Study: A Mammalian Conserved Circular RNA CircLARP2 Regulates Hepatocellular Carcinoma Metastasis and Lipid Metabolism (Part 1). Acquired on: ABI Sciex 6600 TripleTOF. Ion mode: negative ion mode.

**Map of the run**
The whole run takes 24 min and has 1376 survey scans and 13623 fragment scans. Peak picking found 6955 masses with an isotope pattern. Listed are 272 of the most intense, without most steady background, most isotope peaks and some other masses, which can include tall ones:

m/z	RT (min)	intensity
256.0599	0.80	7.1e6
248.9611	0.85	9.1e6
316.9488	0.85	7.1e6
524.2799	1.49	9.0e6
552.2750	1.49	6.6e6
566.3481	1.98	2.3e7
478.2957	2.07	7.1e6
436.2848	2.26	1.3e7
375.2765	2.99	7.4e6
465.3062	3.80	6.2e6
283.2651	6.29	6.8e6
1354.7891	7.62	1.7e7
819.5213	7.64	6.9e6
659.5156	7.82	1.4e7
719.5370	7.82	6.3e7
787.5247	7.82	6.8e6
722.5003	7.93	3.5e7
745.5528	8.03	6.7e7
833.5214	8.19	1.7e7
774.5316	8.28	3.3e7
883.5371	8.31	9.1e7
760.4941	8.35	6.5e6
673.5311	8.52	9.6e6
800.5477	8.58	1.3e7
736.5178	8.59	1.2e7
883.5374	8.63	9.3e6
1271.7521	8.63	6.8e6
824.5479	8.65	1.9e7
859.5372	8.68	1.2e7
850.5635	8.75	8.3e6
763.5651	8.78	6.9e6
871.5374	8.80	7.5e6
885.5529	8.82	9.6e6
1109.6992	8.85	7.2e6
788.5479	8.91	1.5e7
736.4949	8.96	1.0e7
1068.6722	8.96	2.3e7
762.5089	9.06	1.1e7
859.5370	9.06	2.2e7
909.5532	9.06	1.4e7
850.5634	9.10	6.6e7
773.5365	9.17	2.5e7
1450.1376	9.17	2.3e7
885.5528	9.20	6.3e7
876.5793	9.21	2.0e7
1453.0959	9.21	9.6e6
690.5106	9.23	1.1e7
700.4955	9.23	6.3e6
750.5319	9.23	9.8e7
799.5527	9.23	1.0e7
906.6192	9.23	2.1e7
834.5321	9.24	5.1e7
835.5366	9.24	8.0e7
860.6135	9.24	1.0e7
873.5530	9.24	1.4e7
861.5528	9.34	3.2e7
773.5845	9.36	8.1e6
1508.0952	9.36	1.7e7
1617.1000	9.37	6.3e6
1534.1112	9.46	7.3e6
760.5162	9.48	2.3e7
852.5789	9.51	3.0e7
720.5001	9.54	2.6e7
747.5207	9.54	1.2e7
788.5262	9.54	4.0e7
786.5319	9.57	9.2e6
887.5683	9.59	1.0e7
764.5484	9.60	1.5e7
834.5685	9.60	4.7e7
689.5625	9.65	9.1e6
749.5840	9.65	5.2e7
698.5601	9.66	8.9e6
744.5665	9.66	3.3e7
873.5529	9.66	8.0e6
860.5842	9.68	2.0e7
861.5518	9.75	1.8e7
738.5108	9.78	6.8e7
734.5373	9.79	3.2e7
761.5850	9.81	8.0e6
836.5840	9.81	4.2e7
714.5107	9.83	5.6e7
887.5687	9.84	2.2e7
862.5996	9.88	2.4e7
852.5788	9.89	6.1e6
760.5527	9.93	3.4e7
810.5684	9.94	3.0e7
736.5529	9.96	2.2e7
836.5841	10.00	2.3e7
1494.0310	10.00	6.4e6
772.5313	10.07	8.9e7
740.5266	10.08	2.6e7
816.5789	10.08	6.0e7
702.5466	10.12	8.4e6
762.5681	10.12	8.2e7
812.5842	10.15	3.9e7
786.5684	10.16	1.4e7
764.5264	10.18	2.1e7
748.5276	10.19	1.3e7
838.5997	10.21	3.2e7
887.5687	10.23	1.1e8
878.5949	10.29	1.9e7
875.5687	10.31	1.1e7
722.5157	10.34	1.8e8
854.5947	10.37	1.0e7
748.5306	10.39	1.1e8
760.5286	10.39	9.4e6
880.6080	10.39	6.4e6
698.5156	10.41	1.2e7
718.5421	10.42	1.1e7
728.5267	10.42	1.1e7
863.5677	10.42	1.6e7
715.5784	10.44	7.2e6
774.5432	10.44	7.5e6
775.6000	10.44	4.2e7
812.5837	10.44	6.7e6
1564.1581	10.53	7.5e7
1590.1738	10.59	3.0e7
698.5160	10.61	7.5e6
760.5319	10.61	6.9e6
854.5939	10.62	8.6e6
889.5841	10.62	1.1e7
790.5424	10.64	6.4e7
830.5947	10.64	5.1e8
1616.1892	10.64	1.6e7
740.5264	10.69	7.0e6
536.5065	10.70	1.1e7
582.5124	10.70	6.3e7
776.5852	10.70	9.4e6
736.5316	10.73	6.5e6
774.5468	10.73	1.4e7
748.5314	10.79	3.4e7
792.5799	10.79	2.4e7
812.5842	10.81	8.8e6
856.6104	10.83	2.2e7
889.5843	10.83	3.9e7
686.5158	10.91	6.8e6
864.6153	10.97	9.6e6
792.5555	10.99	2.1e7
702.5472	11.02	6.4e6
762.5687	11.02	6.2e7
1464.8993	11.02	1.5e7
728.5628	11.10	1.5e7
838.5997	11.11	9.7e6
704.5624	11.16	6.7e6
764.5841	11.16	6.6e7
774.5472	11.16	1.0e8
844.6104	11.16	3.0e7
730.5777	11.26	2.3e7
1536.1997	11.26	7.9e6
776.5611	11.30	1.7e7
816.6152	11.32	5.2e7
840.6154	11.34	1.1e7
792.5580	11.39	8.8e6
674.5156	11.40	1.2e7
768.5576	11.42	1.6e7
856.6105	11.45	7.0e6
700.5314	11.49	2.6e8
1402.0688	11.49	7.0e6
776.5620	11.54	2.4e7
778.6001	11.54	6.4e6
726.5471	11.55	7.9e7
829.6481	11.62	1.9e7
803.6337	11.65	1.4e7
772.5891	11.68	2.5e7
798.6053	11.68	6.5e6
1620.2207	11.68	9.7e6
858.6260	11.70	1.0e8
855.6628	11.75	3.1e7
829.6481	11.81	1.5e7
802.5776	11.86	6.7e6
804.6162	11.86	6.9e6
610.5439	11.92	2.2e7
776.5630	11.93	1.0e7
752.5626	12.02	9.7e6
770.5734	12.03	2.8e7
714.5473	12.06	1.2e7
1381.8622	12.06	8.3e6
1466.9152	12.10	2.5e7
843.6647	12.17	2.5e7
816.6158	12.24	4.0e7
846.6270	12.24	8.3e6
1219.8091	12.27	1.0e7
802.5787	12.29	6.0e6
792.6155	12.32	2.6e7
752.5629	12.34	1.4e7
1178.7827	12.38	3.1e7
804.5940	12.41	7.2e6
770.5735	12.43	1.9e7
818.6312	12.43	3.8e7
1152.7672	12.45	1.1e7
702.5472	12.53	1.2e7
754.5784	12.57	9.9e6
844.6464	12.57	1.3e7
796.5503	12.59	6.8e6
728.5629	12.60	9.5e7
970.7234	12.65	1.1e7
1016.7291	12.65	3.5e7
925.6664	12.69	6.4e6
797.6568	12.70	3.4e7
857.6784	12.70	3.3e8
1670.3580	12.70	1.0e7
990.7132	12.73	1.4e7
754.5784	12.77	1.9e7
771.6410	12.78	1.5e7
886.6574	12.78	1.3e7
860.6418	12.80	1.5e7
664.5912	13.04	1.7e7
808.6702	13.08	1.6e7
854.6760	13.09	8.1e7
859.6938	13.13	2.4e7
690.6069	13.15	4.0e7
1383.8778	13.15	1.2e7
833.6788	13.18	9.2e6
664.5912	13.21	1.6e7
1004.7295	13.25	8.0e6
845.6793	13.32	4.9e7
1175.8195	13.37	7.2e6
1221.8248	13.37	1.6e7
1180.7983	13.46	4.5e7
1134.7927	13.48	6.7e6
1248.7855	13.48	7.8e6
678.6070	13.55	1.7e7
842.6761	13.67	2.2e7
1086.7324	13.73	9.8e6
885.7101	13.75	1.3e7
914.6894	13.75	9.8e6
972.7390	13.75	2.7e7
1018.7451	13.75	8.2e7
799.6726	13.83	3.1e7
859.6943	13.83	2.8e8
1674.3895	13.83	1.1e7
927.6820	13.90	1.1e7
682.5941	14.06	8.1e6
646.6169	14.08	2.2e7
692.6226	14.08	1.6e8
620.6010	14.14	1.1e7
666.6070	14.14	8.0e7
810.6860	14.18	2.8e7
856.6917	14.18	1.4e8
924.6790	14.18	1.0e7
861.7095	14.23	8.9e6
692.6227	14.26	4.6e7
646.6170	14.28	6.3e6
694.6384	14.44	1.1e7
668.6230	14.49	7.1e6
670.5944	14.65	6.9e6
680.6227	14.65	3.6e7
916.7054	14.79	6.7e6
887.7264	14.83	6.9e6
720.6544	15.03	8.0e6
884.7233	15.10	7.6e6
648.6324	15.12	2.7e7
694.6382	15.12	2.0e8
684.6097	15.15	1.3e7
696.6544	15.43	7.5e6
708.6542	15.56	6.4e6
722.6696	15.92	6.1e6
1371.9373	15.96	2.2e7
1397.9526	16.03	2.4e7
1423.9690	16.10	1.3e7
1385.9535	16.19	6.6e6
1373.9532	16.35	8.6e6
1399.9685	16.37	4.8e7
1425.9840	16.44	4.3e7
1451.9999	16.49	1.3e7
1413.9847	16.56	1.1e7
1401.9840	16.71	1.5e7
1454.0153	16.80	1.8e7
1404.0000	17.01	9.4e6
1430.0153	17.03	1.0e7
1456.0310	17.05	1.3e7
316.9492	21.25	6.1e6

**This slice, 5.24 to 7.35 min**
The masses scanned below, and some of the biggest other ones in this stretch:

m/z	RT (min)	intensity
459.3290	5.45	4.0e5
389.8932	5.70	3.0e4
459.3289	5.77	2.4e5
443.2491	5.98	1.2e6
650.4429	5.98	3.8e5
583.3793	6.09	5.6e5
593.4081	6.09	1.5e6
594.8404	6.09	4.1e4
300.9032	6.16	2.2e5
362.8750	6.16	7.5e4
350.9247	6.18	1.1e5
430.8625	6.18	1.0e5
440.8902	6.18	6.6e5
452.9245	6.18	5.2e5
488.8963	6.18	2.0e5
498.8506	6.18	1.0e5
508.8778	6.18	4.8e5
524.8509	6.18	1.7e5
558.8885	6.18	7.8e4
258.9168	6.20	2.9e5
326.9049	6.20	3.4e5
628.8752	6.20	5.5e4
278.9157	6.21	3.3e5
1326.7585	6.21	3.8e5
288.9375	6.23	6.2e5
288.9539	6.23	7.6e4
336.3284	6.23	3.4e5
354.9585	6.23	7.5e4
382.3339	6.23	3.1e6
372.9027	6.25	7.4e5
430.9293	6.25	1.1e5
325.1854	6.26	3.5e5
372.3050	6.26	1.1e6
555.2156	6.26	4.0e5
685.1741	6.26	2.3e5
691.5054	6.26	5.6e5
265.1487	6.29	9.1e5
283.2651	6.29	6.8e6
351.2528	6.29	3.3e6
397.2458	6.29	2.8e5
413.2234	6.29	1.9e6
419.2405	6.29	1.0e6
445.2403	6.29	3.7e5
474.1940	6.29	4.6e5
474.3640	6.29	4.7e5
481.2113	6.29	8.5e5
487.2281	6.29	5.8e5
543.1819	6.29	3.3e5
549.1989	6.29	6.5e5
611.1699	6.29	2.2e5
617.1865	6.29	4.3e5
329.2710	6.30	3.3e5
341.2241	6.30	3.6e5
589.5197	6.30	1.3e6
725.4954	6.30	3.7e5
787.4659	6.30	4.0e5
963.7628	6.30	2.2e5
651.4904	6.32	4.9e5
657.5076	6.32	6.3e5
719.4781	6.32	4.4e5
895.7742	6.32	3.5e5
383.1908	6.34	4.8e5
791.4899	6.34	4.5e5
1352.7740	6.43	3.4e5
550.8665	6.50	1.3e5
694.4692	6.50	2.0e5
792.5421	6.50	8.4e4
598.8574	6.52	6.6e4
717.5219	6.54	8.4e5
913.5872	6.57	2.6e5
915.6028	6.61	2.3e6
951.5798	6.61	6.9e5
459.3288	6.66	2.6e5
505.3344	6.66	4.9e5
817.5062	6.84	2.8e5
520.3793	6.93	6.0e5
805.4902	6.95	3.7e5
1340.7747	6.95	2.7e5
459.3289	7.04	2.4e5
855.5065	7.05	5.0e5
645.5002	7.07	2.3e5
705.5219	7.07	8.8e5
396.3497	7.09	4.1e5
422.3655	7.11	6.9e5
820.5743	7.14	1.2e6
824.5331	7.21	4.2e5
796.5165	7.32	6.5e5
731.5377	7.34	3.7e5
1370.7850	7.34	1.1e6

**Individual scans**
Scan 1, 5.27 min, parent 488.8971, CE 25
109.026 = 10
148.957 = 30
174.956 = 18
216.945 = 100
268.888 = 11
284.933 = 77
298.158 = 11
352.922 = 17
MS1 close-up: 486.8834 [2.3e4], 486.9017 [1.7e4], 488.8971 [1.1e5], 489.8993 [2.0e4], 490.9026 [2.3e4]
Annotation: Likely inorganic or metal-containing ion. Confidence 0.80.

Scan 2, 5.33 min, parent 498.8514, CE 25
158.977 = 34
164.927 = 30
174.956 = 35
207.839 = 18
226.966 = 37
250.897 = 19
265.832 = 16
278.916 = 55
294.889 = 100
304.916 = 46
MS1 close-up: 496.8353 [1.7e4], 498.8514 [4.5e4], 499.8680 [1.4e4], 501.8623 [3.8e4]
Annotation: Likely inorganic or metal-containing ion. Confidence 0.80.

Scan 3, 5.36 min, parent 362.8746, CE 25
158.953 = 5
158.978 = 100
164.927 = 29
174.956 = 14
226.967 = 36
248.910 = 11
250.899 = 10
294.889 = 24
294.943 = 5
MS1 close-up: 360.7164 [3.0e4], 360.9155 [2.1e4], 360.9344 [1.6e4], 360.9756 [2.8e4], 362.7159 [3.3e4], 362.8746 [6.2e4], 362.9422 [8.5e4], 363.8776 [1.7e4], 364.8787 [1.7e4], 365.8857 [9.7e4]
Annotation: Likely inorganic or metal-containing ion. Confidence 0.80. The spectrum may be mixed.

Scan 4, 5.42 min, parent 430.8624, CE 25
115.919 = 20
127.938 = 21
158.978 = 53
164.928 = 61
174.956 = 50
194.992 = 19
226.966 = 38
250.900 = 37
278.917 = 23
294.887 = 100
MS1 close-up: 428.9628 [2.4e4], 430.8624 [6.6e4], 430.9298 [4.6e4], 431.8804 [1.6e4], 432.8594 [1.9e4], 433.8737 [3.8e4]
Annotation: Likely inorganic or metal-containing ion. Confidence 0.80.

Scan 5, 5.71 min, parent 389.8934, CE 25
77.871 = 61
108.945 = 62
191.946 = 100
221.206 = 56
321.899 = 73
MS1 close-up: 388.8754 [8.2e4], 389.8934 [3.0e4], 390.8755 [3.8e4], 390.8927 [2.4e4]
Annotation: Likely inorganic or metal-containing ion. Confidence 0.65.

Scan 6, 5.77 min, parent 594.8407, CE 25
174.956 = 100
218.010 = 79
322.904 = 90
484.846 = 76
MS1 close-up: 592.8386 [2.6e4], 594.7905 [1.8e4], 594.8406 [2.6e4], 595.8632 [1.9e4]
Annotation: Likely inorganic or metal-containing ion. Confidence 0.65.

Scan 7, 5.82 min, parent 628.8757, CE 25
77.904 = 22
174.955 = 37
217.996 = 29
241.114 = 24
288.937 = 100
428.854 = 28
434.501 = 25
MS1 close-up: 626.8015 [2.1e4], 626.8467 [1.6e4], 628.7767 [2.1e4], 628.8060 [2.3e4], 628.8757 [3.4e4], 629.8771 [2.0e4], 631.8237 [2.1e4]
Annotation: Likely inorganic or metal-containing ion. Confidence 0.65. The spectrum may be mixed.

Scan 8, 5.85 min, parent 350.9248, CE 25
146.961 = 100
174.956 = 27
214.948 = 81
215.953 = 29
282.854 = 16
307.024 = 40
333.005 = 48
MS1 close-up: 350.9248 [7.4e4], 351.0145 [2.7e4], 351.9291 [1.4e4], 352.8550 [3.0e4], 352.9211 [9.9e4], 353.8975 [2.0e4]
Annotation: Likely inorganic or metal-containing ion. Confidence 0.80.

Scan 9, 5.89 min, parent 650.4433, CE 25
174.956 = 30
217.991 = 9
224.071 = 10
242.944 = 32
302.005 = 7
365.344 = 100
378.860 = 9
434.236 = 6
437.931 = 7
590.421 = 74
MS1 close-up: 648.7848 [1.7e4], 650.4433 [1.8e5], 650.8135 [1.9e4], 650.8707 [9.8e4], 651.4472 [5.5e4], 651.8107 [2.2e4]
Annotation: [M+HCOO]- of LPC 24:1, C32H64NO7P (rule-based lipid annotation).
Fragment ions:
- 365.344 C24H45O2-
- 590.421 C31H61NO7P- (C2H4O2 lost)

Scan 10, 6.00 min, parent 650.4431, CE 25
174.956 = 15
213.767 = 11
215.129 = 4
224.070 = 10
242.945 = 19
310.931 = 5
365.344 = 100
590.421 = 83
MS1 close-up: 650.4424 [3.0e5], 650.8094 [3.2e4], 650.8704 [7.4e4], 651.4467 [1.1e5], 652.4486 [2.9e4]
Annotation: Lipid: LPC 24:1 (C32H64NO7P, [M+HCOO]-).
Fragment ions:
- 224.070 C7H15NO5P-
- 365.344 C24H45O2-
- 590.421 C31H61NO7P- (C2H4O2 lost)

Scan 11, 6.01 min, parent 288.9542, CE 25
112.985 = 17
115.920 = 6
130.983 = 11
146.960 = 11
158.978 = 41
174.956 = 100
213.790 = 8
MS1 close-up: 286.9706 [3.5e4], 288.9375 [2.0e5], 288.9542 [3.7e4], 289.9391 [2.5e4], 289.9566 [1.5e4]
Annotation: Likely inorganic or metal-containing ion. Confidence 0.80. The spectrum may be mixed.

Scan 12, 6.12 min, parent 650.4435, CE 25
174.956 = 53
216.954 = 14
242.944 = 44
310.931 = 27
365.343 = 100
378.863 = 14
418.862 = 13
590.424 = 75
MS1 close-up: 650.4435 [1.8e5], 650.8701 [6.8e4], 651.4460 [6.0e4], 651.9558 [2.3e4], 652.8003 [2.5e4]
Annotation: lysophosphatidylcholine; LPC 24:1; C32H64NO7P; [M+HCOO]-.
Fragment ions:
- 365.343 C24H45O2-

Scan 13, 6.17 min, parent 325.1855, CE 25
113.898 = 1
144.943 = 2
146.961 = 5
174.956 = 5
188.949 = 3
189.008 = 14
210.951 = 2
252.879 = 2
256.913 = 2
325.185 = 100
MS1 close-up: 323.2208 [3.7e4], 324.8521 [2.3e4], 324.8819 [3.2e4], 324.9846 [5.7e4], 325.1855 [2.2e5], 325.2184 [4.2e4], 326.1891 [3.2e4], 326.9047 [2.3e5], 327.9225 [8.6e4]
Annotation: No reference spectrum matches. No formula scored well.

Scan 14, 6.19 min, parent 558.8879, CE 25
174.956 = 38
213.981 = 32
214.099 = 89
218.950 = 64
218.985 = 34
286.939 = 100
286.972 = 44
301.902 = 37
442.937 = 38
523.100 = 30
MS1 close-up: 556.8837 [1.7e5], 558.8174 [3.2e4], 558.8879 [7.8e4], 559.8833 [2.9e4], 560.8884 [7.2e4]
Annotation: Likely inorganic or metal-containing ion. Confidence 0.65.

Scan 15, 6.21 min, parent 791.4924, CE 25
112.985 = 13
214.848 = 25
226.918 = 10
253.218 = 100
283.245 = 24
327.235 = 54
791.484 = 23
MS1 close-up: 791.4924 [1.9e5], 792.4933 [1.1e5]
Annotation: C44H72O10P-; most likely C44H73O10P as [M-H]-. No structure assigned. Confidence 0.97.
Fragment ions:
- 253.218 C16H29O2-
- 283.245 C21H31-
- 791.484 C44H72O10P- (precursor)

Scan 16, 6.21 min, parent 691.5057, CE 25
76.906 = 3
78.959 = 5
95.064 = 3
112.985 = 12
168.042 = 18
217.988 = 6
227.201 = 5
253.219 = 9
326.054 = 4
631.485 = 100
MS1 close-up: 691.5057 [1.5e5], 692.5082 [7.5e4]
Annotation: SM 30:1;O2, C35H71N2O6P, [M+HCOO]-; sphingomyelin by its class-specific fragments. Sum composition; the individual chains are not resolved.
Fragment ions:
- 78.959 O3P-
- 168.042 C8H8O4-•
- 253.219 C16H29O2-
- 631.485 C34H68N2O6P- (C2H4O2 lost)

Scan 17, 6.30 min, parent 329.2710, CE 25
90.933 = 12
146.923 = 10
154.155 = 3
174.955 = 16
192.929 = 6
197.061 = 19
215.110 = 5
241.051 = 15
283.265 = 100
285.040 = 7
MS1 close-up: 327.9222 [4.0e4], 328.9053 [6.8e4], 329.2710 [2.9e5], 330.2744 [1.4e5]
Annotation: Ion formula C19H37O4-; adduct and structure open. Confidence 0.99. Class: Fatty Acyls.
Fragment ions:
- 283.265 C18H35O2- (CH2O2 lost)

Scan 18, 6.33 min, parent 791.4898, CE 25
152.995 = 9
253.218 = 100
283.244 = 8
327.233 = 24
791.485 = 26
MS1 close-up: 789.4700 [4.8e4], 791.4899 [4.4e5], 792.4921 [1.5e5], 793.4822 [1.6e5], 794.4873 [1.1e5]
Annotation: Fragments are those of a phosphatidylglycerol (or its isomer BMP). Mass fits PG 16:1_22:6, C44H73O10P, as [M-H]-.
Fragment ions:
- 152.995 C3H6O5P-
- 253.218 C16H29O2-
- 283.244 C21H31-
- 327.233 C22H31O2-
- 791.485 C44H72O10P- (precursor)

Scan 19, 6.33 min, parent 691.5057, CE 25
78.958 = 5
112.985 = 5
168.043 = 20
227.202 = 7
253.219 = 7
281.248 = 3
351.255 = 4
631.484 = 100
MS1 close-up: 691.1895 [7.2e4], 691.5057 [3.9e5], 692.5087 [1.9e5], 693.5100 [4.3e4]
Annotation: [M+HCOO]- of SM 30:1;O2, C35H71N2O6P (rule-based lipid annotation).
Fragment ions:
- 168.043 C4H11NO4P-
- 227.202 C14H27O2-
- 253.219 C16H29O2-
- 631.484 C34H68N2O6P- (C2H4O2 lost)

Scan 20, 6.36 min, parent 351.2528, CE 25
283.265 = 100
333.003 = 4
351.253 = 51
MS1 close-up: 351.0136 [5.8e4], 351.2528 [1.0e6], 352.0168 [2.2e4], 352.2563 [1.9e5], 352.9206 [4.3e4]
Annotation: Ion formula C19H36NaO4-; adduct and structure open. This ion alone may not settle the call. Confidence 0.90.
Fragment ions:
- 283.265 C18H35O2- (CHNaO2 lost)
- 351.253 C19H36NaO4- (precursor)

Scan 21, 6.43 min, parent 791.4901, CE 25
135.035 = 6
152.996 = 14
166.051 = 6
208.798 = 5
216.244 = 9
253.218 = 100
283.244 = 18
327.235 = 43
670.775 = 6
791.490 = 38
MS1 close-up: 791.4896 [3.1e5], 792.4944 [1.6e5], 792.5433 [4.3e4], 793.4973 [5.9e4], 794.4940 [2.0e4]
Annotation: [M-H]- of PG 16:1_22:6, C44H73O10P (rule-based lipid annotation). Double-bond positions are not determined.
Fragment ions:
- 152.996 C3H6O5P-
- 253.218 C16H29O2-
- 283.244 C21H31-
- 327.235 C22H31O2-
- 791.490 C44H72O10P- (precursor)

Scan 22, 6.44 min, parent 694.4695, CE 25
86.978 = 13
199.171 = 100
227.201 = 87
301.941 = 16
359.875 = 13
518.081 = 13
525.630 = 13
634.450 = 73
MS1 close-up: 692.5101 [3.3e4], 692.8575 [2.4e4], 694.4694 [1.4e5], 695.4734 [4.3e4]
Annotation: Level 3: PC 12:0_14:0 | C34H68NO8P | [M+HCOO]-.
Fragment ions:
- 199.171 C12H23O2-
- 227.201 C14H27O2-

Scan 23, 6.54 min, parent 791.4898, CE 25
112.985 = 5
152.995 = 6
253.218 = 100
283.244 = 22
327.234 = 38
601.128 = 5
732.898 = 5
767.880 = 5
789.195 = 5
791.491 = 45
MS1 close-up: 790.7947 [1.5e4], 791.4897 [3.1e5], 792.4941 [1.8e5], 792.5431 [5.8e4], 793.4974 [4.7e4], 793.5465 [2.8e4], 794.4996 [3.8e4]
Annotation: [M-H]- of PG 16:1_22:6, C44H73O10P (rule-based lipid annotation).
Fragment ions:
- 253.218 C16H29O2-
- 283.244 C21H31-
- 327.234 C22H31O2-
- 791.491 C44H72O10P- (precursor)

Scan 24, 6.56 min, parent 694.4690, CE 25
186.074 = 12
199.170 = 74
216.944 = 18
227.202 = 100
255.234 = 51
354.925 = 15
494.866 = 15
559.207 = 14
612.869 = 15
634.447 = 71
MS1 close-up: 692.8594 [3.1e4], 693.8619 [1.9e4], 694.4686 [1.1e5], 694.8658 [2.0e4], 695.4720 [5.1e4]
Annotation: The fragments point to phosphatidylcholine: PC 12:0_14:0, C34H68NO8P, [M+HCOO]-.
Fragment ions:
- 199.170 C12H23O2-
- 227.202 C14H27O2-
- 255.234 C16H31O2-
- 634.447 C33H65NO8P- (C2H4O2 lost)

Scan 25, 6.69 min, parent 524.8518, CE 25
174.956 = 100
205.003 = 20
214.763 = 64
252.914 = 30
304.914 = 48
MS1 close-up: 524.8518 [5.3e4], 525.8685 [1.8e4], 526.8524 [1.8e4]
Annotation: Likely inorganic or metal-containing ion. Confidence 0.80.

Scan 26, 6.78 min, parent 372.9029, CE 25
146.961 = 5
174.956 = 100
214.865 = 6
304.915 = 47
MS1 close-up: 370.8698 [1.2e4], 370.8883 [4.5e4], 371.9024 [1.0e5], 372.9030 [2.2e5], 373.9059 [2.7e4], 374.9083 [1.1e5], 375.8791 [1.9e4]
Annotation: Likely inorganic or metal-containing ion. Confidence 0.80.

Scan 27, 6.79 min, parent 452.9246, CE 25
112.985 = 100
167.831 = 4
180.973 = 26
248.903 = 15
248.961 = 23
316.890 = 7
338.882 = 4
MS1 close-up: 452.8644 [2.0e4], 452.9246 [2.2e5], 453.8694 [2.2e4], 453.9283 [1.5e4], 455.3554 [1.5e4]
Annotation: Likely inorganic or metal-containing ion. Confidence 0.80.

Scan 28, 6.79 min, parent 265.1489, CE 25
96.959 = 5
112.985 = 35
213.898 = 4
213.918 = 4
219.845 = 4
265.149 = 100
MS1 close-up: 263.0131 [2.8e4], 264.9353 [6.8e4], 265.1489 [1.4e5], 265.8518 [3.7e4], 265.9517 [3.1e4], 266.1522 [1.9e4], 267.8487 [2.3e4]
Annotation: Tentative composition C12H25O4S-.

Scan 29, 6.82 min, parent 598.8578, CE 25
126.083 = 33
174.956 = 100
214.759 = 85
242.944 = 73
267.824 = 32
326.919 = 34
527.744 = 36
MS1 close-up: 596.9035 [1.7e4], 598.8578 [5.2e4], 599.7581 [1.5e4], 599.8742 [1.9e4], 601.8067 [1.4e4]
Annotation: Likely inorganic or metal-containing ion. Confidence 0.65.

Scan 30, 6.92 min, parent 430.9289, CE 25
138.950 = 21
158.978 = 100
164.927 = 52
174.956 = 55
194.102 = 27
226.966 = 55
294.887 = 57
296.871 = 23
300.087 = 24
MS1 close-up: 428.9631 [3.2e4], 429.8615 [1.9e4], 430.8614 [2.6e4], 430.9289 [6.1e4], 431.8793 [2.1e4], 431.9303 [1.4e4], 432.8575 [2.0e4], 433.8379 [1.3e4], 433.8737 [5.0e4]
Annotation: Likely inorganic or metal-containing ion. Confidence 0.80.

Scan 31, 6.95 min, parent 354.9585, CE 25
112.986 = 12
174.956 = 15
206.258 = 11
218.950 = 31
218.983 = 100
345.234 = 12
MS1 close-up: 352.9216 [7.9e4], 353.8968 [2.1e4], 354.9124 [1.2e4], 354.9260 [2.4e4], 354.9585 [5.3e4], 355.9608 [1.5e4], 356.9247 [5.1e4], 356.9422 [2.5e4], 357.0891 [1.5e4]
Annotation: Likely inorganic or metal-containing ion. Confidence 0.80.

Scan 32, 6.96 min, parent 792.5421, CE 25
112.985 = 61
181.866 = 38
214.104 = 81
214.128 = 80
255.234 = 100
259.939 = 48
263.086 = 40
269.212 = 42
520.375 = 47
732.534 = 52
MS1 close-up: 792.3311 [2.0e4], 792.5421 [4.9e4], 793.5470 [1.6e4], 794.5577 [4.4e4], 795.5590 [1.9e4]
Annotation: Tentative composition C41H79NO11P-. Much of the strong signal is not assigned to this ion.

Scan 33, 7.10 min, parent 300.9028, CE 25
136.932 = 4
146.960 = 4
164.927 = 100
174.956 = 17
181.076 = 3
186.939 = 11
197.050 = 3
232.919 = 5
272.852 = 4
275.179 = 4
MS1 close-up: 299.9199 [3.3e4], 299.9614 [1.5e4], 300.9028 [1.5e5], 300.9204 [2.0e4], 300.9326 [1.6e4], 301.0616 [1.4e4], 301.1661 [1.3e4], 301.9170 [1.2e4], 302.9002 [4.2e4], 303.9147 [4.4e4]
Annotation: Likely inorganic or metal-containing ion. Confidence 0.80.

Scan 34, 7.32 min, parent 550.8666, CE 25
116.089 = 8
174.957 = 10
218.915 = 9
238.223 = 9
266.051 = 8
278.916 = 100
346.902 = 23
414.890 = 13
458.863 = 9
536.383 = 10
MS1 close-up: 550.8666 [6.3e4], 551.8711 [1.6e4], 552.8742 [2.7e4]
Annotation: Likely inorganic or metal-containing ion. Confidence 0.80.

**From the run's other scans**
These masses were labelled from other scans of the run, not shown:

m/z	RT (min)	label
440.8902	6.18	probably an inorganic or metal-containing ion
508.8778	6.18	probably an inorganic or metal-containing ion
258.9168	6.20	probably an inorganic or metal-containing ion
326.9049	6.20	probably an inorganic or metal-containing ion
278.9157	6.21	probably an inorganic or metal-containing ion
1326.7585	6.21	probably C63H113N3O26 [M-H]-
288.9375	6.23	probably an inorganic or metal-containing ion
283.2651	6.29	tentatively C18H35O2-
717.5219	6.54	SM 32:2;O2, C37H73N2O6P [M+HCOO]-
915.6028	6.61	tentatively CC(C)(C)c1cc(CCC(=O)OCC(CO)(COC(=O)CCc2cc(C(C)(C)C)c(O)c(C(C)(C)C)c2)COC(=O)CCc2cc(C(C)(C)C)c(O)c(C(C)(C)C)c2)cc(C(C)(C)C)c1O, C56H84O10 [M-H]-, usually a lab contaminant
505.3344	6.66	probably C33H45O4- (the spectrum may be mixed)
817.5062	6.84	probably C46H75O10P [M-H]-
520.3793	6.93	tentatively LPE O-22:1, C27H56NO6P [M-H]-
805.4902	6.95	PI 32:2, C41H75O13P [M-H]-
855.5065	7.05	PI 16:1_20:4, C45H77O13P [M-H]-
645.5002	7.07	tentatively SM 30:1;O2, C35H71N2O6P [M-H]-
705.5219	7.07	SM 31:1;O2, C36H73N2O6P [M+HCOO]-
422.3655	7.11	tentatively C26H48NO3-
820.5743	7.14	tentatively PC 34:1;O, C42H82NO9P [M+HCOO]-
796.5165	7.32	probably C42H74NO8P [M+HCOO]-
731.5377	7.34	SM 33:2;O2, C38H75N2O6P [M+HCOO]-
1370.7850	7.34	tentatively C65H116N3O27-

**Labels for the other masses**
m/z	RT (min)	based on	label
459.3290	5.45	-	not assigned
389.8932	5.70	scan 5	probably an inorganic or metal-containing ion
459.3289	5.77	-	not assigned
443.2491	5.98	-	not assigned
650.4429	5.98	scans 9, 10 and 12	LPC 24:1, C32H64NO7P [M+HCOO]-
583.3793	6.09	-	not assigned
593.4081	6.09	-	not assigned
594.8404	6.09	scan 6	probably an inorganic or metal-containing ion
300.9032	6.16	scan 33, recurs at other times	probably an inorganic or metal-containing ion (perhaps background, or a peak's tail)
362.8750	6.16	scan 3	probably an inorganic or metal-containing ion
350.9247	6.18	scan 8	probably an inorganic or metal-containing ion
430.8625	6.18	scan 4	probably an inorganic or metal-containing ion
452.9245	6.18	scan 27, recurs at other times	probably an inorganic or metal-containing ion (perhaps background, or a peak's tail)
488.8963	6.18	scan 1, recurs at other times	probably an inorganic or metal-containing ion (perhaps background, or a peak's tail)
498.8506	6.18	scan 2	probably an inorganic or metal-containing ion
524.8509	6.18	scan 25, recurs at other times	probably an inorganic or metal-containing ion (perhaps background, or a peak's tail)
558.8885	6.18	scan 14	probably an inorganic or metal-containing ion
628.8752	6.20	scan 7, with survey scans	probably an isotope peak of 626.8749
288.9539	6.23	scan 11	probably an inorganic or metal-containing ion
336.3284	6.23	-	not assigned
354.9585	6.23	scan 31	probably an inorganic or metal-containing ion
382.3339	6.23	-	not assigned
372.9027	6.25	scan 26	probably an inorganic or metal-containing ion
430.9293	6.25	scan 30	probably an inorganic or metal-containing ion
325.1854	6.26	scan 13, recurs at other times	not assigned (perhaps background, or a peak's tail)
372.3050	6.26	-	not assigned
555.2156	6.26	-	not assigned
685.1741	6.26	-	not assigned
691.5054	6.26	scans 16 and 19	SM 30:1;O2, C35H71N2O6P [M+HCOO]-
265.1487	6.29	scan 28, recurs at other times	tentatively C12H25O4S- (perhaps background, or a peak's tail)
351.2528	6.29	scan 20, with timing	probably [M-H+HCOONa]- of the molecule that gives 283.2651 (tentatively C18H36O2)
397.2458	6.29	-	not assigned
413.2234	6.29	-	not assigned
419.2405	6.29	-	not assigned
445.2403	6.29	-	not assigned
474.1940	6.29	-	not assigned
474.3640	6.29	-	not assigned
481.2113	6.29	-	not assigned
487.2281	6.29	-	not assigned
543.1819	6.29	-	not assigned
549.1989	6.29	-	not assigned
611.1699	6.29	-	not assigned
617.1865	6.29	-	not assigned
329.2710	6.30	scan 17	C19H37O4-
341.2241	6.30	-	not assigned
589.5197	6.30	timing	probably [2M+Na-2H]- of the molecule that gives 283.2651 (tentatively C18H36O2)
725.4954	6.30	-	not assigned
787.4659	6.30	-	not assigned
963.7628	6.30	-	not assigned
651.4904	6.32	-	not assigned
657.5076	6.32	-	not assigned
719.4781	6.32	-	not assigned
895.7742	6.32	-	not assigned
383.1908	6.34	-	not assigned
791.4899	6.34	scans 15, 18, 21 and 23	PG 16:1_22:6 or its isomer BMP, C44H73O10P [M-H]-
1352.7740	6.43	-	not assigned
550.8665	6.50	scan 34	probably an inorganic or metal-containing ion
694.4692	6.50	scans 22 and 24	PC 12:0_14:0, C34H68NO8P [M+HCOO]-
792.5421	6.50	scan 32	tentatively C41H79NO11P- (the spectrum may be mixed)
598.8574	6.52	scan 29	probably an inorganic or metal-containing ion
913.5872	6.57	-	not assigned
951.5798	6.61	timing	probably [M+Cl]- of the molecule that gives 915.6028 (C56H84O10), usually a lab contaminant
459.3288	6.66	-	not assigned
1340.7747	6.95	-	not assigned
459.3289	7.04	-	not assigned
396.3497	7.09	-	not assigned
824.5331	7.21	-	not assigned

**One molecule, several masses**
- At 6.29 min, 3 masses probably come from one molecule, C18H36O2: 283.2651 [M-H]-, 351.2528 [M-H+HCOONa]- and 589.5197 [2M+Na-2H]-.
- At 6.61 min, 2 masses probably come from one molecule, tentatively CC(C)(C)c1cc(CCC(=O)OCC(CO)(COC(=O)CCc2cc(C(C)(C)C)c(O)c(C(C)(C)C)c2)COC(=O)CCc2cc(C(C)(C)C)c(O)c(C(C)(C)C)c2)cc(C(C)(C)C)c1O (C56H84O10), usually a lab contaminant: 915.6028 [M-H]- and 951.5798 [M+Cl]-.